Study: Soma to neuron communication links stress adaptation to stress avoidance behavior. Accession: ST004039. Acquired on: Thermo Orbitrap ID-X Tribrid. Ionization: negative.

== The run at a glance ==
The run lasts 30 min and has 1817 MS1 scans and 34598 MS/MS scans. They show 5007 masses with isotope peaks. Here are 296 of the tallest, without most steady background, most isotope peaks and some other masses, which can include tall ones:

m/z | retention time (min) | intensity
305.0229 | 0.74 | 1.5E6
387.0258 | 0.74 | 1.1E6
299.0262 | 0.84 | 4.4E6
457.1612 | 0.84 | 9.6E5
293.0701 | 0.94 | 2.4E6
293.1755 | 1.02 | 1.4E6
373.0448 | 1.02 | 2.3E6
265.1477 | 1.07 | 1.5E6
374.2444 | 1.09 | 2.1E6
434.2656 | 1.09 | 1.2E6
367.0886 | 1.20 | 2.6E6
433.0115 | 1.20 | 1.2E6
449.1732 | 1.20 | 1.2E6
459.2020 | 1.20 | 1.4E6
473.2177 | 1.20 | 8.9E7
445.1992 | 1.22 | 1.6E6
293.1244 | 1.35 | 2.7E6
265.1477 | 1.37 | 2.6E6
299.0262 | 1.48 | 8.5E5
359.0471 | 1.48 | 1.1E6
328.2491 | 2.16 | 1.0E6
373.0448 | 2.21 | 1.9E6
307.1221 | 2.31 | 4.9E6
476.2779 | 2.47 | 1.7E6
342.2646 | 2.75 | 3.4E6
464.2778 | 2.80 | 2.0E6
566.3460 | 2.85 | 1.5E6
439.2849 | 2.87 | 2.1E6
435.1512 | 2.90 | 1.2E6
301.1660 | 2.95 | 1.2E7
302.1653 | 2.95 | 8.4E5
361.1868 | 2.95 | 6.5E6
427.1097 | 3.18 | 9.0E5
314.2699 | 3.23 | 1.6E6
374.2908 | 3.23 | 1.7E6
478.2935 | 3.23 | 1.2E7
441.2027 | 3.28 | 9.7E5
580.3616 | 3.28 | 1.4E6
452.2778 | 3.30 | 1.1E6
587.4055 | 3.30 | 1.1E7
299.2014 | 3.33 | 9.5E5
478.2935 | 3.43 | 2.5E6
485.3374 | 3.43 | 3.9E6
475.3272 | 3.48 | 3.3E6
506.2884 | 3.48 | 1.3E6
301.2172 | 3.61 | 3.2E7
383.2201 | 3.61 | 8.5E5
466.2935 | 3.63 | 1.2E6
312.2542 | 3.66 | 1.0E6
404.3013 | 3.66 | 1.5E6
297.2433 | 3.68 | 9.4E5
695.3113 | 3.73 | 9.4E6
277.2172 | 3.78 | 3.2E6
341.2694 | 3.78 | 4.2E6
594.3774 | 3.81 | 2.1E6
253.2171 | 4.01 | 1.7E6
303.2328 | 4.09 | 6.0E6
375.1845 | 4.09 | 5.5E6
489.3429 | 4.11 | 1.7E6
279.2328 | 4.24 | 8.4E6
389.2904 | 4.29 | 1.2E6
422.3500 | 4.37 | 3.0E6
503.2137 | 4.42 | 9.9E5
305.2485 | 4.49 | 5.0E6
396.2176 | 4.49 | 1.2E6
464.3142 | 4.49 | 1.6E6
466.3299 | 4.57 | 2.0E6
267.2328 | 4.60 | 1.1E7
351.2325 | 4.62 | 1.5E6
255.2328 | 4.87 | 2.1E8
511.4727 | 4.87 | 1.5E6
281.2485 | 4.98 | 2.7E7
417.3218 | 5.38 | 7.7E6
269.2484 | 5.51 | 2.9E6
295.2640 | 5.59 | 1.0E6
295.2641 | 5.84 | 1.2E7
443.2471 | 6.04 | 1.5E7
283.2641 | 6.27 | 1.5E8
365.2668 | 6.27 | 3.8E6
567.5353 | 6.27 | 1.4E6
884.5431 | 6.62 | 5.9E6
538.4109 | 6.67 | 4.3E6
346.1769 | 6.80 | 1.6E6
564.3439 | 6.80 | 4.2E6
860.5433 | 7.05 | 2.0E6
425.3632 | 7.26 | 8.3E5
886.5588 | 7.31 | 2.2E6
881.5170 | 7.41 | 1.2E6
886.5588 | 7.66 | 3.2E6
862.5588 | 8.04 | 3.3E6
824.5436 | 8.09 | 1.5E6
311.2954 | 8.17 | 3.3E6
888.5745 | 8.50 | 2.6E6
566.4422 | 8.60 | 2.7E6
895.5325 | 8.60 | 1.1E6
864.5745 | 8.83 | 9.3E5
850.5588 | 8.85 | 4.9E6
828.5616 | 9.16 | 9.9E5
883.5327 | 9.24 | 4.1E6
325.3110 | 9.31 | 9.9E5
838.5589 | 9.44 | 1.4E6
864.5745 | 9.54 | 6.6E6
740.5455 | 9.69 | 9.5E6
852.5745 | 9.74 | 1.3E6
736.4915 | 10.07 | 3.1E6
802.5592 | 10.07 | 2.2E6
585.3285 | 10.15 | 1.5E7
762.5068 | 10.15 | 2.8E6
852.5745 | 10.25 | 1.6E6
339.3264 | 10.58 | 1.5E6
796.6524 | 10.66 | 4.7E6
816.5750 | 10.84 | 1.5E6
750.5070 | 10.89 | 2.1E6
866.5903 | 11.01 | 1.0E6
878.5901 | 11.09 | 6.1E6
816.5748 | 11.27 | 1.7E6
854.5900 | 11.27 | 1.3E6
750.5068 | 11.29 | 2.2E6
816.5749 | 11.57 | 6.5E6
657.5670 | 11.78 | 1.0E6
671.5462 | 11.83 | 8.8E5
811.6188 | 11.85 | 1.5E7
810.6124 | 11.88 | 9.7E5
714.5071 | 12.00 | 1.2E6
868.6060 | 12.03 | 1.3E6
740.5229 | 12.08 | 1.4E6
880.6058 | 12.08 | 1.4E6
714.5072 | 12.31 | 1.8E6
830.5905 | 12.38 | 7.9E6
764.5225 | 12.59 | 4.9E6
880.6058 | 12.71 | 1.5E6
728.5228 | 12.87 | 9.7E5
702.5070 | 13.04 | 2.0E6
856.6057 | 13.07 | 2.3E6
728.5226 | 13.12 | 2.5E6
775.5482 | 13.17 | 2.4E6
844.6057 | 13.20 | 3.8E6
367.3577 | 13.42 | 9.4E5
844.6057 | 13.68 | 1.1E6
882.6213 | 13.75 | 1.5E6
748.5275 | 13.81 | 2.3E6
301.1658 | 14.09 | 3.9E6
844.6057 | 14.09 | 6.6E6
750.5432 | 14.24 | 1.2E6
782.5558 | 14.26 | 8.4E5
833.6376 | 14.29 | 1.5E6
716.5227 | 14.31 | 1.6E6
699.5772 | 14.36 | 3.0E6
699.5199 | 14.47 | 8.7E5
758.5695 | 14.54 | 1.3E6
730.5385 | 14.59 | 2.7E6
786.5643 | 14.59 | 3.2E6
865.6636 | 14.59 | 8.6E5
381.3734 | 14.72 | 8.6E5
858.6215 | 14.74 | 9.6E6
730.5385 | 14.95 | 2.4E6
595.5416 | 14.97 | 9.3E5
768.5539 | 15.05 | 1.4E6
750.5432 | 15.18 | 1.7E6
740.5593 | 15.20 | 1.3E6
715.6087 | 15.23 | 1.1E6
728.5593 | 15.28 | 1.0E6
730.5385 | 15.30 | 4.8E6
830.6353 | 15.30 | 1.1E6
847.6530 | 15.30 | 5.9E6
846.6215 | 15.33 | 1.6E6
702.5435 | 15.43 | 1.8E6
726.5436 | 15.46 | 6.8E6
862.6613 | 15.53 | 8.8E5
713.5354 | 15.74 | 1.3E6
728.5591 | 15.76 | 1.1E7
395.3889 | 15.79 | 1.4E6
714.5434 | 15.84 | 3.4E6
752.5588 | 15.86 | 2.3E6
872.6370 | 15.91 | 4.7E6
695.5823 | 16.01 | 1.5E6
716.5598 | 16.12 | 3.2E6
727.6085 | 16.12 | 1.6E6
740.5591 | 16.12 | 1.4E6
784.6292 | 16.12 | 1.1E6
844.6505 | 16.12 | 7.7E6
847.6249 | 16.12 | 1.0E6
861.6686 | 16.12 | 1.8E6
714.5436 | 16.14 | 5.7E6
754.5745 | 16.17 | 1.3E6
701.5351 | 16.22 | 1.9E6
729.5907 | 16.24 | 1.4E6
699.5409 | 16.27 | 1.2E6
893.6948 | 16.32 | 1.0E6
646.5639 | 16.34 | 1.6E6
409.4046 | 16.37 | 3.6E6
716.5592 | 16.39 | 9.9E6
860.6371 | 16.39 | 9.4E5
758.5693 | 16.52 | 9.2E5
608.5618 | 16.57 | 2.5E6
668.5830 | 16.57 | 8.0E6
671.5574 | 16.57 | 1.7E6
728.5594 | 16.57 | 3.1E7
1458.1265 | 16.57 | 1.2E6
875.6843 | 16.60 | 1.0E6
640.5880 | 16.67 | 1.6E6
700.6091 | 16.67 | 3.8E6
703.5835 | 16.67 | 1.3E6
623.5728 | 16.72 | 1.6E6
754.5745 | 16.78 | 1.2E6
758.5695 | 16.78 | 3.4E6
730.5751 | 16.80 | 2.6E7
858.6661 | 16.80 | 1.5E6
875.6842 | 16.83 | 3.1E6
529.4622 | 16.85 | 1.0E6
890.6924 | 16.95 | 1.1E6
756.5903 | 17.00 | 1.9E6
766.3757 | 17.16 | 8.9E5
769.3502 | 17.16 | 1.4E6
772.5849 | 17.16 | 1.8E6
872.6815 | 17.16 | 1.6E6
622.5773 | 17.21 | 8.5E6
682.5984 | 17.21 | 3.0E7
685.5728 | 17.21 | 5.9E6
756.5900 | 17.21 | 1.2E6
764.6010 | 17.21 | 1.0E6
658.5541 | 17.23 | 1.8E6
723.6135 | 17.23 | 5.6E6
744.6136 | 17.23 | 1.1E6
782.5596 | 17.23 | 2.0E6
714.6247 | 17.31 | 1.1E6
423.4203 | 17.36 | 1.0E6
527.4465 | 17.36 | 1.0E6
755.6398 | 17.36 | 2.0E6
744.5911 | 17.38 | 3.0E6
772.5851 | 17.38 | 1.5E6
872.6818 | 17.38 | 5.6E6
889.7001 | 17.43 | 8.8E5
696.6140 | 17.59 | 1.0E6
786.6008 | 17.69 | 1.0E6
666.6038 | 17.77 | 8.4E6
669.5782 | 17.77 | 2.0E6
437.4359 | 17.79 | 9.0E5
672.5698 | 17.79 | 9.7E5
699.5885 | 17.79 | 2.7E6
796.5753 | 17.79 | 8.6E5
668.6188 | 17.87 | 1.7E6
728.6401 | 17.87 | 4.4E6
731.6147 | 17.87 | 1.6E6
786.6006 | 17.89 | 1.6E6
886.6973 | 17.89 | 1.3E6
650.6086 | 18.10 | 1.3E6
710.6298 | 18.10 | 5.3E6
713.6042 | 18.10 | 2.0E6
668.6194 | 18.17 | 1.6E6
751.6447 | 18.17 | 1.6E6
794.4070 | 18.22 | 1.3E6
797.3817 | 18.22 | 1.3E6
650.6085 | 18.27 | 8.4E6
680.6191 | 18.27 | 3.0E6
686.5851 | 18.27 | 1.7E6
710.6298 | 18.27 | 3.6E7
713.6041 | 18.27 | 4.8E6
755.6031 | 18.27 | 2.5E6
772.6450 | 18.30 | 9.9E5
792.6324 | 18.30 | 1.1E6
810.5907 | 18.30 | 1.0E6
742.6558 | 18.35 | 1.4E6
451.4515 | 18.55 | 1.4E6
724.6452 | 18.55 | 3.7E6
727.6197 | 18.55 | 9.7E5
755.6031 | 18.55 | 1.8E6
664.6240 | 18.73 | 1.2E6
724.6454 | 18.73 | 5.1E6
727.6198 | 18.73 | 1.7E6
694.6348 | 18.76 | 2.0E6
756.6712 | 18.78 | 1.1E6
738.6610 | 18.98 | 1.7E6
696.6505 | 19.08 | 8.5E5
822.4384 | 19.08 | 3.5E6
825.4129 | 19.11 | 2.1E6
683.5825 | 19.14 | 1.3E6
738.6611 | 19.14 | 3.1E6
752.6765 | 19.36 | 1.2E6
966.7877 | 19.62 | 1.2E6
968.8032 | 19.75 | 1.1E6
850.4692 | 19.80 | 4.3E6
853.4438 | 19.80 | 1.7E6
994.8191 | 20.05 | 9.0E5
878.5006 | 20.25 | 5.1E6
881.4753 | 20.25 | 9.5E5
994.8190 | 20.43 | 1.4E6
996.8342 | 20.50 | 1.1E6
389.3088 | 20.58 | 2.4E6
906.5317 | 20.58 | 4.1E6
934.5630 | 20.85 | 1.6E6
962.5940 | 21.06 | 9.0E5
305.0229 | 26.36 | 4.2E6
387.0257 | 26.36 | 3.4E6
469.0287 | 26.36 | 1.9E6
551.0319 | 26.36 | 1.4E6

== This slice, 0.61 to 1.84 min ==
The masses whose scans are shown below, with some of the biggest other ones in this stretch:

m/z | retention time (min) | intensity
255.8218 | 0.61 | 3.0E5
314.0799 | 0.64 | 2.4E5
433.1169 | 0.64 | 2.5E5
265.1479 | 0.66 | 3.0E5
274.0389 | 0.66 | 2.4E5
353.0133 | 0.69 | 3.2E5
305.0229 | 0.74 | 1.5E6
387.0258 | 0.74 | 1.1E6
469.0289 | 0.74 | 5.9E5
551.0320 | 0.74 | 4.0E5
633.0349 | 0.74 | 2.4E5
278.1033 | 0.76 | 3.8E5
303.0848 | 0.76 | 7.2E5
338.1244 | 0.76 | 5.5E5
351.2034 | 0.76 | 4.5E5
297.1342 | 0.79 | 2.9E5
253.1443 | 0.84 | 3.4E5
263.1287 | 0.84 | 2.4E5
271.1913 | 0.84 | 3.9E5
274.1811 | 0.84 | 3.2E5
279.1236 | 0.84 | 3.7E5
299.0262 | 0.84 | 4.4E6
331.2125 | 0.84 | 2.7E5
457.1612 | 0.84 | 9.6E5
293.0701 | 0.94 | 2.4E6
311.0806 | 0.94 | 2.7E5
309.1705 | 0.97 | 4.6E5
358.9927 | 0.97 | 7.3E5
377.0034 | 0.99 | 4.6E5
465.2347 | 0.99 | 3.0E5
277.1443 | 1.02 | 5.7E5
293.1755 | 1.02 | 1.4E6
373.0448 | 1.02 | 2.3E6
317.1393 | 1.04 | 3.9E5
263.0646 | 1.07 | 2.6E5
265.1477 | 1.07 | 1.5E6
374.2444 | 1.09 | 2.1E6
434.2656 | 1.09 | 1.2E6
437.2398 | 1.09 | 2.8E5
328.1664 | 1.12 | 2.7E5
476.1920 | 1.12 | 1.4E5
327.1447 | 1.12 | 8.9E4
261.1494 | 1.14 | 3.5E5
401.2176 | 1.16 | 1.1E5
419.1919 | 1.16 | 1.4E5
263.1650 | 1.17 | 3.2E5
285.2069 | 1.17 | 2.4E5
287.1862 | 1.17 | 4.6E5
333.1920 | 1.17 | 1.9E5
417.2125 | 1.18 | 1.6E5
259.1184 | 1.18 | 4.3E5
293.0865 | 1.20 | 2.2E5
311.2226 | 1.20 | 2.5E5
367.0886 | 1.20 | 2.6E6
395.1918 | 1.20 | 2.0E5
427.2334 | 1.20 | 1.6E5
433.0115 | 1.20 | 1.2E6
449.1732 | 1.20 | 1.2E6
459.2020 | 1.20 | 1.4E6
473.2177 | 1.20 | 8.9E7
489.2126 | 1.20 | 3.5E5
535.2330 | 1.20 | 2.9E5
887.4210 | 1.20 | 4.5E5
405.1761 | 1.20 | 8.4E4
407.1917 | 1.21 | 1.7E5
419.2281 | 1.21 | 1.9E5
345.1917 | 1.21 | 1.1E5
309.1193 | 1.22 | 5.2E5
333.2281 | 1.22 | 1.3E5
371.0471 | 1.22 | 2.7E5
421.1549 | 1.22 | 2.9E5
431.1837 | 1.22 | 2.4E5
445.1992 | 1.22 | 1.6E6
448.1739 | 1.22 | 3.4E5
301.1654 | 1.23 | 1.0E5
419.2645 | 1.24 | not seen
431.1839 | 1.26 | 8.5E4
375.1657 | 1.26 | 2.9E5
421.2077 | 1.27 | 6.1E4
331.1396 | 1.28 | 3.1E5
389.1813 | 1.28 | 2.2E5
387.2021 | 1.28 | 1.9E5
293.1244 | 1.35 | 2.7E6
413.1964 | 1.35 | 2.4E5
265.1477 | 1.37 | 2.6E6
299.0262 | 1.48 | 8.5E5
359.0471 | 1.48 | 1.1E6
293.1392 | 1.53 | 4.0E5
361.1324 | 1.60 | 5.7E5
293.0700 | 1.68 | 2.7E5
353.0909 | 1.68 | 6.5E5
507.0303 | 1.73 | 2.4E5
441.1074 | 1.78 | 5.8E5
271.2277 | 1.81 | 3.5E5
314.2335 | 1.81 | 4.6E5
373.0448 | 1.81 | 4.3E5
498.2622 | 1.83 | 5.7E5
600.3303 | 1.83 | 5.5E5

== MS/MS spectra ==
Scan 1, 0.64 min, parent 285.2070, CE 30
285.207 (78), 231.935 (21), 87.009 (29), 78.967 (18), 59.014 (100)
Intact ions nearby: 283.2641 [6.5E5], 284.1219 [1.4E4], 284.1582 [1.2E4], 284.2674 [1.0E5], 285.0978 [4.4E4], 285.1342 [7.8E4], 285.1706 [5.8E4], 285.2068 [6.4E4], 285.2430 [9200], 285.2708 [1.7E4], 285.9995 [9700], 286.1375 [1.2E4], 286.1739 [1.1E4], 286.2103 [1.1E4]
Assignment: Ion formula C16H29O4-; adduct and structure open. Estimated probability 0.96.
Peaks:
59.014 C2H3O2-
87.009 C3H3O3-
285.207 C16H29O4- precursor

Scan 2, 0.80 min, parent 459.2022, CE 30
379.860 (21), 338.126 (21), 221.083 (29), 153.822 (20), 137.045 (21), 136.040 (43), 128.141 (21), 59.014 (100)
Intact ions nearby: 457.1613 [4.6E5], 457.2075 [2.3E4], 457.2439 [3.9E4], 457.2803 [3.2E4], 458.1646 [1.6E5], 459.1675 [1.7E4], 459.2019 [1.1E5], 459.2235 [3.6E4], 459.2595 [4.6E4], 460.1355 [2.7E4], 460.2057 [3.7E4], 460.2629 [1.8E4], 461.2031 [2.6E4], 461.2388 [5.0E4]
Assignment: Best ion formula, uncertain: C25H31O8-.

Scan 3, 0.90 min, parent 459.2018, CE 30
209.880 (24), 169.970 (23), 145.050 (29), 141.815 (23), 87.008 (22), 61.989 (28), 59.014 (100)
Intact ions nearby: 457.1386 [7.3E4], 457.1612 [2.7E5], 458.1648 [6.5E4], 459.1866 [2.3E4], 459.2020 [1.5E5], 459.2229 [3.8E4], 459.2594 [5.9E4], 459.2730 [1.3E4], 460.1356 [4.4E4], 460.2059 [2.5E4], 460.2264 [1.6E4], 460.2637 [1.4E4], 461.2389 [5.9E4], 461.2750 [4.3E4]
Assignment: Best ion formula, uncertain: C25H31O8-. This scan alone may not settle the call. Estimated probability 0.88.
Peaks:
59.014 C2H3O2-
87.008 C3H3O3-
145.050 C6H9O4-

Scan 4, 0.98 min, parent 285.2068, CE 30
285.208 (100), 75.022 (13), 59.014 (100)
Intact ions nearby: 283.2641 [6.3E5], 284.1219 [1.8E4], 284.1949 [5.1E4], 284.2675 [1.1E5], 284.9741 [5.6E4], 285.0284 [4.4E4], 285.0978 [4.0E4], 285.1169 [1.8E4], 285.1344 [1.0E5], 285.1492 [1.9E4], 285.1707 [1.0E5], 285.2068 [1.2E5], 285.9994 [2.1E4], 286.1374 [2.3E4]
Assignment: Ion formula C16H29O4-; adduct and structure open. This scan alone may not settle the call. Estimated probability 0.97. The spectrum may be mixed.
Peaks:
59.014 C2H3O2-
285.208 C16H29O4- precursor

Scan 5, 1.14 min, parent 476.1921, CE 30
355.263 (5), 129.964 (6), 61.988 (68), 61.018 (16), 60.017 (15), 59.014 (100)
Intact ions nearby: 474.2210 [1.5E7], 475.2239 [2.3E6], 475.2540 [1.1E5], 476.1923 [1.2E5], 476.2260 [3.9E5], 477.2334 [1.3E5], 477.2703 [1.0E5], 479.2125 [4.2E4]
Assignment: Candidate ion formulas, none certain: C24H30NO9-, score 0.72. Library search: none. The spectrum may be mixed.

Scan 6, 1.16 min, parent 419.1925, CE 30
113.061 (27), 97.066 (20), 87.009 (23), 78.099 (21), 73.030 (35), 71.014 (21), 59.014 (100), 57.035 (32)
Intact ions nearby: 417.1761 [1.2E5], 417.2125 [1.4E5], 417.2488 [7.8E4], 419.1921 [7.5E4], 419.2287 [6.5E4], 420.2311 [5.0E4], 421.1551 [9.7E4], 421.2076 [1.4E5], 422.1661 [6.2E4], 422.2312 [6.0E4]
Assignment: Ion formula C19H31O10-; adduct and structure open. Estimated probability 0.92.
Peaks:
57.035 C3H5O-
59.014 C2H3O2-
71.014 C3H3O2-
73.030 C3H5O2-
87.009 C3H3O3-
97.066 C6H9O-
113.061 C6H9O2-

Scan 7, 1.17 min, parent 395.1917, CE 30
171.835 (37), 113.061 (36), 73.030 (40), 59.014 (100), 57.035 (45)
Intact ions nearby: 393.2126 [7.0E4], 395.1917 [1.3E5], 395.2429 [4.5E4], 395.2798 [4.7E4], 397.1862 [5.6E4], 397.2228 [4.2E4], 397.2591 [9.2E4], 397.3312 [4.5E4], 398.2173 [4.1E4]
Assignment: Ion formula C17H31O10-; adduct and structure open. Estimated probability 0.93.
Peaks:
57.035 C3H5O-
59.014 C2H3O2-
73.030 C3H5O2-
113.061 C6H9O2-

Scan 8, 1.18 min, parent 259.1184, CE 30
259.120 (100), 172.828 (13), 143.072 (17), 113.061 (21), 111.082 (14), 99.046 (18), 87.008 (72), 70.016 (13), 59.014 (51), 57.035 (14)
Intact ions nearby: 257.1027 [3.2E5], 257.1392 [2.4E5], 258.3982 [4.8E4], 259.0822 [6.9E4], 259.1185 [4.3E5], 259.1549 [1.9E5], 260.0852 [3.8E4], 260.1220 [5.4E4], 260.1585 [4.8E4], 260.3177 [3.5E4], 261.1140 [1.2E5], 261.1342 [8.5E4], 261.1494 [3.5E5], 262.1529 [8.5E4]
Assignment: Ion formula C12H19O6-; adduct and structure open. Estimated probability 1.00.
Peaks:
57.035 C3H5O-
59.014 C2H3O2-
87.008 C3H3O3-
99.046 C5H7O2-
111.082 C7H11O-
113.061 C6H9O2-
143.072 C7H11O3-
259.120 C12H19O6- precursor

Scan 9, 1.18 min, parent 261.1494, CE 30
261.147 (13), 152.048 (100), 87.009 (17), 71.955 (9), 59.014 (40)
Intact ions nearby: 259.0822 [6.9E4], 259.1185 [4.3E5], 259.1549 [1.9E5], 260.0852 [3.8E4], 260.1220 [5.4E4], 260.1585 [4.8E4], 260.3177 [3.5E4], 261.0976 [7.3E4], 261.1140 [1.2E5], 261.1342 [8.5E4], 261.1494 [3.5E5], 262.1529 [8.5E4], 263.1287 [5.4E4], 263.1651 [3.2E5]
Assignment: Ion formula C16H21O3-; adduct and structure open. Estimated probability 0.94.
Peaks:
59.014 C2H3O2-
87.009 C3H3O3-
152.048 C8H8O3-•
261.147 C16H21O3- precursor

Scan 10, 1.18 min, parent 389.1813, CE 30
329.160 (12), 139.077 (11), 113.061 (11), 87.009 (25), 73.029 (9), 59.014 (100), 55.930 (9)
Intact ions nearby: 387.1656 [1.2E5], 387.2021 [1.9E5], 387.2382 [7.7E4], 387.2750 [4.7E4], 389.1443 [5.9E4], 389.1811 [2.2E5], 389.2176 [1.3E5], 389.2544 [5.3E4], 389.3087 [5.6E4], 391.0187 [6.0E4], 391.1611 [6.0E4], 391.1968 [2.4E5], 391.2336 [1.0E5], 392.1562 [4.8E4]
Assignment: Ion formula C18H29O9-; adduct and structure open. Estimated probability 0.98.
Peaks:
59.014 C2H3O2-
73.029 C3H5O2-
87.009 C3H3O3-
113.061 C6H9O2-
139.077 C8H11O2-
329.160 C16H25O7- loss of C2H4O2

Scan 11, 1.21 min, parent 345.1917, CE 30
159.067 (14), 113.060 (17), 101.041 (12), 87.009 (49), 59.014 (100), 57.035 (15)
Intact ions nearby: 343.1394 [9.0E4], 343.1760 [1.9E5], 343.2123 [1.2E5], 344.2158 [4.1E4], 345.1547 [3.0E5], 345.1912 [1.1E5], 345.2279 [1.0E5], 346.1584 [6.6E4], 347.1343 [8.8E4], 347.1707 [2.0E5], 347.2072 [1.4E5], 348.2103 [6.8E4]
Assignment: Ion formula C17H29O7-; adduct and structure open. Estimated probability 0.98.
Peaks:
57.035 C3H5O-
59.014 C2H3O2-
87.009 C3H3O3-
113.060 C6H9O2-
159.067 C7H11O4-

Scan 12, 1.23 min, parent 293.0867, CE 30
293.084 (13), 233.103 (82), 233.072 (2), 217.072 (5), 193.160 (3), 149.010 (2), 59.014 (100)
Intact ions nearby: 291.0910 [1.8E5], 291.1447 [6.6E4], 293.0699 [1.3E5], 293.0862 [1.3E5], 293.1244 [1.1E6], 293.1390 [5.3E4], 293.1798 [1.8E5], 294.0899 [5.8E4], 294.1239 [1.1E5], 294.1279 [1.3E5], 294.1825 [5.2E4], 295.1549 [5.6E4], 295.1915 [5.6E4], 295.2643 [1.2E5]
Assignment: No confident formula. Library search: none. The spectrum may be mixed.

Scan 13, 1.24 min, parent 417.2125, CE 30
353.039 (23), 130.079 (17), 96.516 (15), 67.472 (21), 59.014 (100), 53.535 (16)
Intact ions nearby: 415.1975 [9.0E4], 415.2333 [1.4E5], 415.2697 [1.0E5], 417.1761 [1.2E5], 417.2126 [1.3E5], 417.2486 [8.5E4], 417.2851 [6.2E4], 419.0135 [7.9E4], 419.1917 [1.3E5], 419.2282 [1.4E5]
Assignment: Ion formula C20H33O9-; adduct and structure open. This scan alone may not settle the call. Estimated probability 0.95. The spectrum may be mixed.
Peaks:
59.014 C2H3O2-
130.079 C10H10-•

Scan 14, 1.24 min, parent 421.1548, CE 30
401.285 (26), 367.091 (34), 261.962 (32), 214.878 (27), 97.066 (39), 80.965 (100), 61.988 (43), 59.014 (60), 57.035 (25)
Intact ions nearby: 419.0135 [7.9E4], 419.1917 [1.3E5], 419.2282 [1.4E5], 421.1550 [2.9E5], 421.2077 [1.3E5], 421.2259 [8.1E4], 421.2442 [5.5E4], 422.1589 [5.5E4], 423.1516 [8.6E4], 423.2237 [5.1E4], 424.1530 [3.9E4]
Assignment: Candidate ion formulas, none certain: C19H25N4O5S-, score 0.25. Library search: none.

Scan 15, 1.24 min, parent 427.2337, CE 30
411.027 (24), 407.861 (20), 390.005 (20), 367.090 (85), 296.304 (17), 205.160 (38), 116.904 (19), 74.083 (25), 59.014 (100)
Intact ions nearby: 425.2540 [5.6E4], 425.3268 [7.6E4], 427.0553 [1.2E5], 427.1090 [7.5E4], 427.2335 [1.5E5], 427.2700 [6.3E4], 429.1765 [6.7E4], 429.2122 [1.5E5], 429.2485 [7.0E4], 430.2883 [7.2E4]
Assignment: Ion formula C22H35O8-; adduct and structure open. This scan alone may not settle the call. The spectrum may be mixed.

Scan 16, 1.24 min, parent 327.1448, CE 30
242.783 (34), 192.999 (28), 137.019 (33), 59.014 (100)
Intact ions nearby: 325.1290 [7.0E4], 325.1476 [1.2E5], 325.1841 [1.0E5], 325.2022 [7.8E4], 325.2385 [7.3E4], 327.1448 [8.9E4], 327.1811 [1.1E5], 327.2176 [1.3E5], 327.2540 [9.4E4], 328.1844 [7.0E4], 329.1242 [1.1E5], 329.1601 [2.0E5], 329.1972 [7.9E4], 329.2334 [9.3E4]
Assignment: Ion formula C16H23O7-; adduct and structure open. This scan alone may not settle the call. Estimated probability 0.95. The spectrum may be mixed.
Peaks:
59.014 C2H3O2-

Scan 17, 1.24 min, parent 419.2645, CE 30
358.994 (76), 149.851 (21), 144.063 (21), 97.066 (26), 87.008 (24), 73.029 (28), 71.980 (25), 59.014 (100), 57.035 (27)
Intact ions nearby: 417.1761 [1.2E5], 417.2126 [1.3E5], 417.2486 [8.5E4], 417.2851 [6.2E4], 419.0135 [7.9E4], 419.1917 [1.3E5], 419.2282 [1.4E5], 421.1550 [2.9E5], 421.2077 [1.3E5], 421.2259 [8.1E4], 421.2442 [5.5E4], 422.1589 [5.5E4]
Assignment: No confident formula. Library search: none.

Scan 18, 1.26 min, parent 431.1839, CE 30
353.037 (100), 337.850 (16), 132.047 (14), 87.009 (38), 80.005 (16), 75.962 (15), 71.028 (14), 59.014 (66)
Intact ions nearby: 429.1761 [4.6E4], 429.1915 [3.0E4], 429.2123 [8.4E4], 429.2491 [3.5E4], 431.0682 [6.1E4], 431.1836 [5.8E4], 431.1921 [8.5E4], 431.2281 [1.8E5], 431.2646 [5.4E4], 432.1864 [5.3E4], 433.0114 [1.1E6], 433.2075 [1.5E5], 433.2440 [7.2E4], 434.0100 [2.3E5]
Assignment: No confident formula. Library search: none. The spectrum may be mixed.

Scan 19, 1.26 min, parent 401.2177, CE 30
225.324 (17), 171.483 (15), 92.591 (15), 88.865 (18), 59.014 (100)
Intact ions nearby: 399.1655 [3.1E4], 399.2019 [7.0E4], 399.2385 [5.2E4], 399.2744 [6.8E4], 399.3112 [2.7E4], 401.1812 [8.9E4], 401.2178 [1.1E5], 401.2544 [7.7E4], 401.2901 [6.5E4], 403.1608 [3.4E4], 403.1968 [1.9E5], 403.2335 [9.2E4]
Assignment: Ion formula C20H33O8-; adduct and structure open. This scan alone may not settle the call. Estimated probability 0.98. The spectrum may be mixed.
Peaks:
59.014 C2H3O2-

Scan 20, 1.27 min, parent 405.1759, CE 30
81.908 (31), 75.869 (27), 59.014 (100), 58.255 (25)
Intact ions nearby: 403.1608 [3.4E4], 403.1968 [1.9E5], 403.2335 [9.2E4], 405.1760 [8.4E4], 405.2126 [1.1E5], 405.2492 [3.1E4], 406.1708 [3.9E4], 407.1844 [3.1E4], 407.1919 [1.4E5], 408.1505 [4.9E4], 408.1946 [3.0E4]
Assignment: Ion formula C18H29O10-; adduct and structure open. This scan alone may not settle the call. Estimated probability 0.95. The spectrum may be mixed.
Peaks:
59.014 C2H3O2-

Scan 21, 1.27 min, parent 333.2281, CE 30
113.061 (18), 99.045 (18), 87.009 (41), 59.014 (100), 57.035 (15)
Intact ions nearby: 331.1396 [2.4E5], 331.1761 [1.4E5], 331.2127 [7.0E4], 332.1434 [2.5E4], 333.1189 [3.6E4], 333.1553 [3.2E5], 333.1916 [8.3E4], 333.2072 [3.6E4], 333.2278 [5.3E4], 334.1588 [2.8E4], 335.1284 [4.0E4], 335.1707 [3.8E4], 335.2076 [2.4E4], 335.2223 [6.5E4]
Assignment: Best ion formula, uncertain: C17H33O6-. Estimated probability 0.57. The spectrum may be mixed.
Peaks:
57.035 C3H5O-
59.014 C2H3O2-
87.009 C3H3O3-
99.045 C5H7O2-
113.061 C6H9O2-

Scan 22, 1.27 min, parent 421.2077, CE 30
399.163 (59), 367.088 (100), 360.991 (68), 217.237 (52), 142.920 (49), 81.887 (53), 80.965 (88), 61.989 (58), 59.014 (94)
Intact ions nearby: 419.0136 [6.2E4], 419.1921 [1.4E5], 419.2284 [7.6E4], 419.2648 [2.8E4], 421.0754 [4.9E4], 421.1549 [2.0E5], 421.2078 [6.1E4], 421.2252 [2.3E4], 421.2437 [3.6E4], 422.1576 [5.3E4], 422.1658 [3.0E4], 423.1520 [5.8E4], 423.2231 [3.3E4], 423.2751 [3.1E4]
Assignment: Best ion formula, uncertain: C19H33O10-. Another ion of the same compound would help confirm this. Much of the strong signal is not assigned to this ion. The spectrum may be mixed.

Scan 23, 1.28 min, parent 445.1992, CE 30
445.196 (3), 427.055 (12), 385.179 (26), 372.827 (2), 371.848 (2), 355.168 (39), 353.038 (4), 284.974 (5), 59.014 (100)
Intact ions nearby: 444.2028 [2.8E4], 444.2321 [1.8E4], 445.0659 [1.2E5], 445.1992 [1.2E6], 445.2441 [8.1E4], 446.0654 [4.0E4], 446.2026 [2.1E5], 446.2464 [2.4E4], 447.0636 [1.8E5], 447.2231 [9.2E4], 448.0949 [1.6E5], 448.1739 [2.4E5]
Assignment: Neutral losses: C2H4O2 to 385.179. Candidate ion formulas, none certain: C21H34O8P-, score 0.92. If right, neutral C21H35O8P, [M-H]-. If C21H34O8P-: fragment formulas: 385.179 C19H30O6P-, 355.168 C18H28O5P-, 59.014 C2H3O2-. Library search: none.

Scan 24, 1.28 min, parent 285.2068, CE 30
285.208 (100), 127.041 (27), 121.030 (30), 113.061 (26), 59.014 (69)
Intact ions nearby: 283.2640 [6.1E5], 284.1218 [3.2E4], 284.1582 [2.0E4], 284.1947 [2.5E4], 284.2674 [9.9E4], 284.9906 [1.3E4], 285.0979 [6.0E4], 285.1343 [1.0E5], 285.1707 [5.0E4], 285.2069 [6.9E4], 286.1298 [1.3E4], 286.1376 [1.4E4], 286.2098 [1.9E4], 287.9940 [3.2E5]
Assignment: Ion formula C16H29O4-; adduct and structure open. Estimated probability 0.99.
Peaks:
59.014 C2H3O2-
113.061 C6H9O2-
121.030 C7H5O2-
127.041 C6H7O3-
285.208 C16H29O4- precursor

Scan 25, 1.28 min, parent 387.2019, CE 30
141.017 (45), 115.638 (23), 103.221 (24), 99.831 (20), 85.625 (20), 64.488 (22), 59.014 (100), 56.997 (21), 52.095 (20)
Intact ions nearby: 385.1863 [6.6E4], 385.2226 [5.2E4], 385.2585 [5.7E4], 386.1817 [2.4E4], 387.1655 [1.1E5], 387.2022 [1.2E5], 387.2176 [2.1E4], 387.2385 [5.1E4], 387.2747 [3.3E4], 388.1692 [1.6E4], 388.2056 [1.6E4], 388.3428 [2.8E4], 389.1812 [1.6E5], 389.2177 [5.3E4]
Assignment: Best ion formula, uncertain: C19H31O8-. Much of the strong signal is not assigned to this ion. The spectrum may be mixed.

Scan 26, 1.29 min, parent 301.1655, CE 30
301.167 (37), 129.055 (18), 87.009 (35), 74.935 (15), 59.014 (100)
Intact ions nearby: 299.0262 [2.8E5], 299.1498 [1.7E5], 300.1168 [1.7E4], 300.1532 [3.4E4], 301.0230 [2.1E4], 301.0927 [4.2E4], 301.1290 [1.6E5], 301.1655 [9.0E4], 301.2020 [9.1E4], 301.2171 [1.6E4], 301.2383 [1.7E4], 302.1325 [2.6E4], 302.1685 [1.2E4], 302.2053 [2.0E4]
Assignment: Ion formula C15H25O6-; adduct and structure open. Estimated probability 0.96.
Peaks:
59.014 C2H3O2-
87.009 C3H3O3-
129.055 C6H9O3-
301.167 C15H25O6- precursor

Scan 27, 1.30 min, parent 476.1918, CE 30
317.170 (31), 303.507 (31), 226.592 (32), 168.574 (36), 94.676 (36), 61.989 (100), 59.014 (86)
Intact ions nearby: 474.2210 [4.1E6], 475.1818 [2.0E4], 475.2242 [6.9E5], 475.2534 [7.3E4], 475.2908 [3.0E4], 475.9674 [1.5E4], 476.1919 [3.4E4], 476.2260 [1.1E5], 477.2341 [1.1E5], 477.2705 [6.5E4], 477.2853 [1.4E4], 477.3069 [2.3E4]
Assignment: Best ion formula, uncertain: C24H30NO9-. Estimated probability 0.64. The spectrum may be mixed.
Peaks:
59.014 C2H3O2-

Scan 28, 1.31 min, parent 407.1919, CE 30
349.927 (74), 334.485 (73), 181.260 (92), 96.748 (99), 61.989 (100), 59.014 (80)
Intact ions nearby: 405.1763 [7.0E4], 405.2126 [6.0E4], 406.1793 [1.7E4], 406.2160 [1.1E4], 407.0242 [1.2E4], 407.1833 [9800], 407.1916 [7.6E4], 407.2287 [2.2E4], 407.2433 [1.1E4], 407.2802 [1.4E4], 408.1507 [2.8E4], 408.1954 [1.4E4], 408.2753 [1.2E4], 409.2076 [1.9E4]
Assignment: Ion formula C18H31O10-; adduct and structure open. This scan alone may not settle the call. Much of the strong signal is not assigned to this ion.

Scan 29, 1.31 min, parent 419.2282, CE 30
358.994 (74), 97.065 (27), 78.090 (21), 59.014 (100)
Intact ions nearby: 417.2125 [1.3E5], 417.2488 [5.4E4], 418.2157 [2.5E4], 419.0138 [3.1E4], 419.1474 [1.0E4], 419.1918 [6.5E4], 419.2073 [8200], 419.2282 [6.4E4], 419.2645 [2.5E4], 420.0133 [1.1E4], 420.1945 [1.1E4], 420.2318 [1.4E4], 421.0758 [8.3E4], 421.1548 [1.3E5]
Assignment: Best ion formula, uncertain: C20H35O9-. Estimated probability 0.70. The spectrum may be mixed.
Peaks:
59.014 C2H3O2-
97.065 C6H9O-

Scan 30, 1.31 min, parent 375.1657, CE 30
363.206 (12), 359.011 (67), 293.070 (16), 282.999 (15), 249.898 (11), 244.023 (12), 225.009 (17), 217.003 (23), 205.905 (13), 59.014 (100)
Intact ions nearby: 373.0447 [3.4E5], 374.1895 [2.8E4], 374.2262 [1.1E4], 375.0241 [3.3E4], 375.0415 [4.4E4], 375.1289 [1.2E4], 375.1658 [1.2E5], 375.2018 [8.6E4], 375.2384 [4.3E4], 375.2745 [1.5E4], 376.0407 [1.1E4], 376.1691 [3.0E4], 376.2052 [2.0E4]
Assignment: Best ion formula, uncertain: C17H27O9-. This scan alone may not settle the call. Much of the strong signal is not assigned to this ion. The spectrum may be mixed.

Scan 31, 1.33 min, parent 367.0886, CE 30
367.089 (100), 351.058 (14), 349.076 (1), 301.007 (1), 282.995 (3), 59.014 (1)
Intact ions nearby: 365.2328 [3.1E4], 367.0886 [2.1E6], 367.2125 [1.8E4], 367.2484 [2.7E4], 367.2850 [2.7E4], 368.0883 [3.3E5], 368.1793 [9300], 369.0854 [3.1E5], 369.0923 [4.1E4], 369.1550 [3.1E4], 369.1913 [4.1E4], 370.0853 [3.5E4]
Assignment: Likely metal adduct ion. Estimated probability 0.60.

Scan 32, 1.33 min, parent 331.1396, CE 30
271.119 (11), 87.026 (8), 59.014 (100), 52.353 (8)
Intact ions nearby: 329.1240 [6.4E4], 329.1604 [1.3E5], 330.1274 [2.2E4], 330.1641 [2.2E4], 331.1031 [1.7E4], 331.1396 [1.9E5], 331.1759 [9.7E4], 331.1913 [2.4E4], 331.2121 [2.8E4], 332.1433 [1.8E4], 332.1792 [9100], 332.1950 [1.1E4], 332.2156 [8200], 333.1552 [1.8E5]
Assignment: Best ion formula, uncertain: C15H23O8-. Estimated probability 0.90.
Peaks:
59.014 C2H3O2-
271.119 C13H19O6- loss of C2H4O2

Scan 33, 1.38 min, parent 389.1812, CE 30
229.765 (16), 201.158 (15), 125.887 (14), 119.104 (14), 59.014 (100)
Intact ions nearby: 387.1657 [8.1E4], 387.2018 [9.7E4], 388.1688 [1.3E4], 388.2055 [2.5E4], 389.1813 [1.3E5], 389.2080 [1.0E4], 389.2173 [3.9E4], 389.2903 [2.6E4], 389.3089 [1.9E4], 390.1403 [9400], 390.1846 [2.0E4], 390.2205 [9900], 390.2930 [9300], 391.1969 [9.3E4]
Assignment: Best ion formula, uncertain: C18H29O9-. Estimated probability 0.64.
Peaks:
59.014 C2H3O2-

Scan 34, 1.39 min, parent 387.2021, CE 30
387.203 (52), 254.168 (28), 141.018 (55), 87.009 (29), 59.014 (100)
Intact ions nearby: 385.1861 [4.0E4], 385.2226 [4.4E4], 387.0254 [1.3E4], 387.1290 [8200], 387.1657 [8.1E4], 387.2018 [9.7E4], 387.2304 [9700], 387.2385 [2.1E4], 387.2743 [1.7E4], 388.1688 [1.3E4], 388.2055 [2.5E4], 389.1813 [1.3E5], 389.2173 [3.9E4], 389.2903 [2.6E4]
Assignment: Best ion formula, uncertain: C19H31O8-. Estimated probability 0.53. The spectrum may be mixed.
Peaks:
59.014 C2H3O2-
87.009 C3H3O3-
254.168 C18H22O-•
387.203 C19H31O8- precursor

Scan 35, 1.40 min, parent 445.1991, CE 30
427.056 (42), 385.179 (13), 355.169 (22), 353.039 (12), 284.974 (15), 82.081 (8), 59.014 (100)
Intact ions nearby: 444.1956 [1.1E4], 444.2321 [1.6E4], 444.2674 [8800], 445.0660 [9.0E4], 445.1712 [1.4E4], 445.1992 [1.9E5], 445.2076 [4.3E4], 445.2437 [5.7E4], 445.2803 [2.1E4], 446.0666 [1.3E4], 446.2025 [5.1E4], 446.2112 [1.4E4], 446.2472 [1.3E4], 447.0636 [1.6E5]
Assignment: No confident formula. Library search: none. The spectrum may be mixed.

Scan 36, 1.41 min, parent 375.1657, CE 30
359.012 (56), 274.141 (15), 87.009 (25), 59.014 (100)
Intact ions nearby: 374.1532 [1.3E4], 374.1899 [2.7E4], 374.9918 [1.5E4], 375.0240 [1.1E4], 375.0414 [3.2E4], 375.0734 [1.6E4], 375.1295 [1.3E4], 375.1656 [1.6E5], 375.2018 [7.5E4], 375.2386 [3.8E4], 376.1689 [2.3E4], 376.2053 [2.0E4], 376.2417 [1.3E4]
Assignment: Best ion formula, uncertain: C17H27O9-. Estimated probability 0.57. The spectrum may be mixed.
Peaks:
59.014 C2H3O2-
87.009 C3H3O3-

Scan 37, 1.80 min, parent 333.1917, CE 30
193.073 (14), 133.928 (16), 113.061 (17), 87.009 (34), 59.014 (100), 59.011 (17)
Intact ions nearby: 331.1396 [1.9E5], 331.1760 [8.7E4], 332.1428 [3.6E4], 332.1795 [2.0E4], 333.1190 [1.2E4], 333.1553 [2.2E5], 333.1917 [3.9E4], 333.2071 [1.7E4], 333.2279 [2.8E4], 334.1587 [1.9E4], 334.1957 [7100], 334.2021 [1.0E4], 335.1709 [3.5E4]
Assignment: Ion formula C16H29O7-; adduct and structure open. Another ion of the same compound would help confirm this. Estimated probability 0.96.
Peaks:
59.014 C2H3O2-
87.009 C3H3O3-
113.061 C6H9O2-

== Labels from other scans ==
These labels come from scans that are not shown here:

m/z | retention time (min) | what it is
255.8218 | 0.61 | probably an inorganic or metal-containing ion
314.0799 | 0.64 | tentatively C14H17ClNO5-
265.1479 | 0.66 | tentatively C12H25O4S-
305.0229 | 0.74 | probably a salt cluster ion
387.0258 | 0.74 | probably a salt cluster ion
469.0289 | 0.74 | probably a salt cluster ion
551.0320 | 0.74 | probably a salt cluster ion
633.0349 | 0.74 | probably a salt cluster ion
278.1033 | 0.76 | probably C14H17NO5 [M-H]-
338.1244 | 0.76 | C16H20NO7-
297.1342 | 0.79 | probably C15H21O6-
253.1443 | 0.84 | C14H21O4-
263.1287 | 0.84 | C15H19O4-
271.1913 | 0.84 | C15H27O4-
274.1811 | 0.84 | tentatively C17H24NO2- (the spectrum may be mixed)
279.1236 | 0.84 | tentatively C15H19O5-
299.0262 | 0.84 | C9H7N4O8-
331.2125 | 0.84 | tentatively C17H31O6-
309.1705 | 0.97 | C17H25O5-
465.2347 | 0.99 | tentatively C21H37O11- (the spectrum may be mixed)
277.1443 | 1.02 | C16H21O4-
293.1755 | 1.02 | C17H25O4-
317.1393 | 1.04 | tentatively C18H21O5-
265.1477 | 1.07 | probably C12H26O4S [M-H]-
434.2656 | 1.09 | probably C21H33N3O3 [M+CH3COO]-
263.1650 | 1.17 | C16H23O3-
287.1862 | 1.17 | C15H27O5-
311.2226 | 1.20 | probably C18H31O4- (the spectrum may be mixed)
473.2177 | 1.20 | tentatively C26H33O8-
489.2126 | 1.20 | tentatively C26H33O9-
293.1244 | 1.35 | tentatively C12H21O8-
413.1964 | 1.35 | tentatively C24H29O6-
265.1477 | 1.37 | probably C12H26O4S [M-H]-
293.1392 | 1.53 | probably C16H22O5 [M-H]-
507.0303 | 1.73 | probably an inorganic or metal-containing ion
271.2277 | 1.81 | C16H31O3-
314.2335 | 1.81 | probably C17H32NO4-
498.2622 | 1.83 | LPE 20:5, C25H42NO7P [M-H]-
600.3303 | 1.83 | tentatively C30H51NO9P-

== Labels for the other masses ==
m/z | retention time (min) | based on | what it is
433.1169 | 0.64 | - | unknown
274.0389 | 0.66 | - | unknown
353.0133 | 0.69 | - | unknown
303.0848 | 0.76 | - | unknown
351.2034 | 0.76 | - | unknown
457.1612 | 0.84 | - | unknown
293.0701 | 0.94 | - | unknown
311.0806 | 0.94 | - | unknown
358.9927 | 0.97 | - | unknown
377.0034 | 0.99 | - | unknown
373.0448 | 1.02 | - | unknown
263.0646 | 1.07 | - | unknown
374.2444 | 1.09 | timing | probably [M-H]- of the molecule that gives 434.2656 (C21H33N3O3)
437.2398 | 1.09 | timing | probably [M+NO3]- of the molecule that gives 434.2656 (C21H33N3O3)
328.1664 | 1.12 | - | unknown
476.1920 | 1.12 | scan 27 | tentatively C24H30NO9- (the spectrum may be mixed)
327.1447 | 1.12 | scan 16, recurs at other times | probably C16H23O7- (the spectrum may be mixed) (perhaps background, or a peak's tail)
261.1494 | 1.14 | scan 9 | C16H21O3-
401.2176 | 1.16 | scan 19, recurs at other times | probably C20H33O8- (the spectrum may be mixed) (perhaps background, or a peak's tail)
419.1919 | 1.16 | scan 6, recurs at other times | C19H31O10- (perhaps background, or a peak's tail)
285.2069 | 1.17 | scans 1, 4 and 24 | C16H29O4-
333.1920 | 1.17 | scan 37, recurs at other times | probably C16H29O7- (perhaps background, or a peak's tail)
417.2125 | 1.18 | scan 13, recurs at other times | probably C20H33O9- (the spectrum may be mixed) (perhaps background, or a peak's tail)
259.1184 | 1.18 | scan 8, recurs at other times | C12H19O6- (perhaps background, or a peak's tail)
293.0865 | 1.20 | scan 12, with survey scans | probably an isotope peak of 291.0909
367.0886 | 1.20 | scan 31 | probably a metal adduct ion
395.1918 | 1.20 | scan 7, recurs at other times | C17H31O10- (perhaps background, or a peak's tail)
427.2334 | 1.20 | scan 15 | probably C22H35O8- (the spectrum may be mixed)
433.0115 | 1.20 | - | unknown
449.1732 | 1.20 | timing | probably [M+Cl]- of the molecule that gives 473.2177 (tentatively C24H30O6)
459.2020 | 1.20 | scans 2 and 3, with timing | probably [M+HCOO]- of the molecule that gives 473.2177 (tentatively C24H30O6)
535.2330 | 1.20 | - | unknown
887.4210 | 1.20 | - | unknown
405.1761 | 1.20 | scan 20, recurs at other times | probably C18H29O10- (the spectrum may be mixed) (perhaps background, or a peak's tail)
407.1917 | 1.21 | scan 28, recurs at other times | probably C18H31O10- (the spectrum may be mixed) (perhaps background, or a peak's tail)
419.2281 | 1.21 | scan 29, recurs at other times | tentatively C20H35O9- (the spectrum may be mixed) (perhaps background, or a peak's tail)
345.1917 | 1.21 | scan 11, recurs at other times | C17H29O7- (perhaps background, or a peak's tail)
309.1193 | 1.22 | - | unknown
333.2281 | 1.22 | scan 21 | tentatively C17H33O6- (the spectrum may be mixed)
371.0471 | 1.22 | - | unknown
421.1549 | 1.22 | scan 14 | unknown
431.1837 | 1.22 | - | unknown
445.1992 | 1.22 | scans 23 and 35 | unknown
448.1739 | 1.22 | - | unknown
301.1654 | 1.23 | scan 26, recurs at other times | C15H25O6- (perhaps background, or a peak's tail)
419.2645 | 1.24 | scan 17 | unknown
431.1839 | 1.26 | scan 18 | unknown
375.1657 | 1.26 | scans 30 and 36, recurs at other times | tentatively C17H27O9- (the spectrum may be mixed) (perhaps background, or a peak's tail)
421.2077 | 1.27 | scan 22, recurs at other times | tentatively C19H33O10- (the spectrum may be mixed) (perhaps background, or a peak's tail)
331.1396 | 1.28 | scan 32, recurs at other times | tentatively C15H23O8- (perhaps background, or a peak's tail)
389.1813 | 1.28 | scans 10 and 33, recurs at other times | C18H29O9- (perhaps background, or a peak's tail)
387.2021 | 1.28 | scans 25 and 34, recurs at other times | tentatively C19H31O8- (the spectrum may be mixed) (perhaps background, or a peak's tail)
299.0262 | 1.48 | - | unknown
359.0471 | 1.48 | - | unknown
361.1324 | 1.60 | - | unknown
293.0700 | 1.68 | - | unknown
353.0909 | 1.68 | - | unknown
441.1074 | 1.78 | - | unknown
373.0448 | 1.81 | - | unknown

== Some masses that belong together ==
- At 1.09 min, 3 masses probably come from one molecule, C21H33N3O3: 434.2656 [M+CH3COO]-, 374.2444 [M-H]- and 437.2398 [M+NO3]-.
- At 1.20 min, 3 masses probably come from one molecule, C24H30O6: 473.2177 [M+CH3COO]-, 459.2020 [M+HCOO]- and 449.1732 [M+Cl]-.